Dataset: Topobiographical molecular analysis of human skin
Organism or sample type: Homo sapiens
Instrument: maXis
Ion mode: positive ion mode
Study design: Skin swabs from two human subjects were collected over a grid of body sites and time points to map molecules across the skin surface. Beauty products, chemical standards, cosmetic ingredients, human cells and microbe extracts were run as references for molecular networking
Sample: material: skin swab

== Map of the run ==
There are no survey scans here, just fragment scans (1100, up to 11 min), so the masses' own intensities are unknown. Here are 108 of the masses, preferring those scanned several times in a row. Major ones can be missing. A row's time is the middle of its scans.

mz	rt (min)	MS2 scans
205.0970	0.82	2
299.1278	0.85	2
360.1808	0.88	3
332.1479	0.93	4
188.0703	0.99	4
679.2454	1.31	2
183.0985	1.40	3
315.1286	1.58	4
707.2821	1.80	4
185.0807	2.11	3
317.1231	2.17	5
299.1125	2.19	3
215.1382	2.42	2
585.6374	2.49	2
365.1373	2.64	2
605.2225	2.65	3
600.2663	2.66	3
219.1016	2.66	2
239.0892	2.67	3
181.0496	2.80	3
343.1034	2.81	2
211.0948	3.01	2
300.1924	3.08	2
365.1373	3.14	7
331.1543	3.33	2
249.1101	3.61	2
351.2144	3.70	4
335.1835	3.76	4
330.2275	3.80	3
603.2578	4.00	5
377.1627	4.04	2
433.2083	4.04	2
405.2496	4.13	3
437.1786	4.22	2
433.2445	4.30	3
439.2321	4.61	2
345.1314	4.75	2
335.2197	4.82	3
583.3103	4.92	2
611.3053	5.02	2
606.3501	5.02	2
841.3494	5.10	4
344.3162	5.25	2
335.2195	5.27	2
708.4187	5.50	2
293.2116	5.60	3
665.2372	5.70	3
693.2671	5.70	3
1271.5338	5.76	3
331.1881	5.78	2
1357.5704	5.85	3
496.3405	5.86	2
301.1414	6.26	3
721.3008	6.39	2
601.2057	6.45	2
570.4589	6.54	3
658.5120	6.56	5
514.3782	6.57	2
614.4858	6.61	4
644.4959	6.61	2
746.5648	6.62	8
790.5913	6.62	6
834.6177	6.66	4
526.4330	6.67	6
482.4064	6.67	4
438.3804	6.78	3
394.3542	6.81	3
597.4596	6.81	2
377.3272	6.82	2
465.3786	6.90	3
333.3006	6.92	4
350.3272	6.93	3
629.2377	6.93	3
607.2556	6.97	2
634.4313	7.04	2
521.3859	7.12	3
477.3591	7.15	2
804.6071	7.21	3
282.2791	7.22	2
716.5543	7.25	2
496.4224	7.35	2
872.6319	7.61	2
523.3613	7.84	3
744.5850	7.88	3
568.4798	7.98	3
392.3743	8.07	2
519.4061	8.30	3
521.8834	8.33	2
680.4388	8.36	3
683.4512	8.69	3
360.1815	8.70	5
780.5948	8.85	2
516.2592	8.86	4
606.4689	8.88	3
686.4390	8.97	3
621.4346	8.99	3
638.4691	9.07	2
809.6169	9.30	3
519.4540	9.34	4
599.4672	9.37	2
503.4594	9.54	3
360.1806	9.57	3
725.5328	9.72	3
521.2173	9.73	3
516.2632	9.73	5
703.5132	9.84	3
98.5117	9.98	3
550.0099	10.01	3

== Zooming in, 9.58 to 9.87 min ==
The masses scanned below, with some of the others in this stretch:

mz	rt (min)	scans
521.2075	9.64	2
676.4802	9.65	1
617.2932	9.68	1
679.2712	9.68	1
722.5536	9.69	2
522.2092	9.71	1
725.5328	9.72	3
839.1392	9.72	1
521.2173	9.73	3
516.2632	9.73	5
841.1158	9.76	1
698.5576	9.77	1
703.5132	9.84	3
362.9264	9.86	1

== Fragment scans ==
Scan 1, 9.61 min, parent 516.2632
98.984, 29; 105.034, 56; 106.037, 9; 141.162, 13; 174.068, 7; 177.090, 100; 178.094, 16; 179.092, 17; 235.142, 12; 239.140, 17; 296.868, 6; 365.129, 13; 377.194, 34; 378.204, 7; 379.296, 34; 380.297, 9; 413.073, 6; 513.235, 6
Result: Tentative composition C28H38NO8+. This scan alone may not settle the call. Confidence 0.59.
Peak assignments: 378.204 = C24H28NO3+ (C4H10O5 lost); 377.194 = C21H29O6+ (C7H9NO2 lost); 239.140 = C17H19O+; 177.090 = C11H13O2+; 141.162 = C10H21+; 105.034 = C7H5O+

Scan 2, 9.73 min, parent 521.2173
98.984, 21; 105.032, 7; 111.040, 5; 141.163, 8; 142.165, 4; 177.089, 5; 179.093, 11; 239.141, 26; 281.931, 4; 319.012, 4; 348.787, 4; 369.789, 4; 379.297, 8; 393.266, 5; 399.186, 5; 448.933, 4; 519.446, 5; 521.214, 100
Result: Likely formula C28H34O8 ([M+Na]+, ion C28H34NaO8+). Another ion of the same compound would help confirm this. Confidence 0.81.
Peak assignments: 521.214 = C28H34NaO8+ (precursor); 399.186 = C25H28NaO3+ (C3H6O5 lost); 141.163 = C10H21+; 111.040 = C4H8NaO2+

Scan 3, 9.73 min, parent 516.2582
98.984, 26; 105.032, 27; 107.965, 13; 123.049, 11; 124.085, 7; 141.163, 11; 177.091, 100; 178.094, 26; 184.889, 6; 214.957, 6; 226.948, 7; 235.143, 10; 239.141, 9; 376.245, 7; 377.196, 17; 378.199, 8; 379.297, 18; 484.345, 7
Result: Appears at about the same time as scan 2, and the two masses fit one molecule, C28H34O8, as [M+Na]+ there and [M+NH4]+ here. That would make the ion C28H38NO8+.
Peak assignments: 376.245 = C22H34NO4+ (C6H4O4 lost); 239.141 = C17H19O+; 177.091 = C11H13O2+; 141.163 = C10H21+; 105.032 = C7H5O+

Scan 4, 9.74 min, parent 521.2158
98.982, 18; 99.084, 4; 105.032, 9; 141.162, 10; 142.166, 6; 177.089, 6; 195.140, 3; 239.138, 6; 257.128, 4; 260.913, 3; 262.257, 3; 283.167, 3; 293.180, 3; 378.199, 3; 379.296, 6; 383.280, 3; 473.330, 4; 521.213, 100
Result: Likely formula C28H34O8 ([M+Na]+, ion C28H34NaO8+). Another ion of the same compound would help confirm this. Confidence 0.85.
Peak assignments: 521.213 = C28H34NaO8+ (precursor); 239.138 = C15H20NaO+; 141.162 = C10H21+

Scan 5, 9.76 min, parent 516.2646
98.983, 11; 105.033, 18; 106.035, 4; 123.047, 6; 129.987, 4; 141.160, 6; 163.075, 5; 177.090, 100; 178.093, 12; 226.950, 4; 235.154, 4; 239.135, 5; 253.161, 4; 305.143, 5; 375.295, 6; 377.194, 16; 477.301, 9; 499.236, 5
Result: Appears at about the same time as scan 2, and the two masses fit one molecule, C28H34O8, as [M+Na]+ there and [M+NH4]+ here. So this ion is probably C28H38NO8+.
Peak assignments: 377.194 = C21H29O6+ (C7H9NO2 lost); 235.154 = C11H23O5+; 177.090 = C11H13O2+; 163.075 = C10H11O2+; 105.033 = C7H5O+

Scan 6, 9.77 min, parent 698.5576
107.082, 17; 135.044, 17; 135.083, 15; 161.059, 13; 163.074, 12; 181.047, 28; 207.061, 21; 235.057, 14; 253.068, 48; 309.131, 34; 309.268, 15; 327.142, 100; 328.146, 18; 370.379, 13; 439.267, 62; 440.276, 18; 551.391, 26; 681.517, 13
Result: Likely formula C40H72O8 ([M+NH4]+, ion C40H76NO8+). This scan alone may not settle the call. Confidence 0.71.
Peak assignments: 327.142 = C16H23O7+; 309.131 = C16H21O6+; 253.068 = C12H13O6+; 235.057 = C12H11O5+; 181.047 = C9H9O4+; 163.074 = C10H11O2+; 161.059 = C10H9O2+; 135.044 = C8H7O2+

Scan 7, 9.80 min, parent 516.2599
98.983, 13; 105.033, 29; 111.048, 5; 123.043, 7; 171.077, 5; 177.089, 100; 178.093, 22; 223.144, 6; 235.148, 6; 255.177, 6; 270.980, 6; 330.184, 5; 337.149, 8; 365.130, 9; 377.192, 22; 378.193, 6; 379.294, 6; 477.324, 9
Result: Appears at about the same time as scan 2, and together they fit one molecule, C28H34O8, as [M+Na]+ there and [M+NH4]+ here. So this ion is probably C28H38NO8+.
Peak assignments: 377.192 = C21H29O6+ (C7H9NO2 lost); 235.148 = C18H19+; 177.089 = C11H13O2+; 123.043 = C7H7O2+; 105.033 = C7H5O+

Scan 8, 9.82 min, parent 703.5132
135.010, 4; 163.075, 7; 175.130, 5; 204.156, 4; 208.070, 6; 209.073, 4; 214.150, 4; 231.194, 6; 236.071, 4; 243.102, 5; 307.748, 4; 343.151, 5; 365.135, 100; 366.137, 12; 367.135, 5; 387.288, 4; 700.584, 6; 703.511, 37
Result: Elutes with scan 6, and together they fit one molecule, C40H72O8, as [M+NH4]+ there and [M+Na]+ here. That would make the ion C40H72NaO8+.

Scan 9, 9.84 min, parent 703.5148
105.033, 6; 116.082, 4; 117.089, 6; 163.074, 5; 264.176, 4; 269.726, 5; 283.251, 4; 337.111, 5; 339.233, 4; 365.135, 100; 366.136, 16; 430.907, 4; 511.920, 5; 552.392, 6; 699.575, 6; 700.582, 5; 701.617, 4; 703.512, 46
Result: Elutes with scan 6, and together they fit one molecule, C40H72O8, as [M+NH4]+ there and [M+Na]+ here. So this ion is probably C40H72NaO8+.

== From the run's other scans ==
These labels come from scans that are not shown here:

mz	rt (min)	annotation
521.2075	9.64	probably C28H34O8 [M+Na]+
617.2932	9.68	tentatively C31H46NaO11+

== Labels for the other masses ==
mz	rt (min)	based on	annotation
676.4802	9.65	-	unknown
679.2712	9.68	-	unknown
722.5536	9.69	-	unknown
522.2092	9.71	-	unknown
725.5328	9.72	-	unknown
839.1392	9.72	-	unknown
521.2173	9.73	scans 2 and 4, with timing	probably [M+Na]+ of the molecule that gives 516.2632 (C28H34O8)
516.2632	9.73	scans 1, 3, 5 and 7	probably C28H34O8 [M+NH4]+
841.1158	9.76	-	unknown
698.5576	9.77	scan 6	probably C40H72O8 [M+NH4]+
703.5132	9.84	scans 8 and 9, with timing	probably [M+Na]+ of the molecule that gives 698.5576 (C40H72O8)
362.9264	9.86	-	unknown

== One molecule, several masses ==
- At 9.73 min, 2 masses probably come from one molecule, C28H34O8: 516.2632 [M+NH4]+ and 521.2173 [M+Na]+.
- At 9.77 min, 2 masses probably come from one molecule, C40H72O8: 698.5576 [M+NH4]+ and 703.5132 [M+Na]+.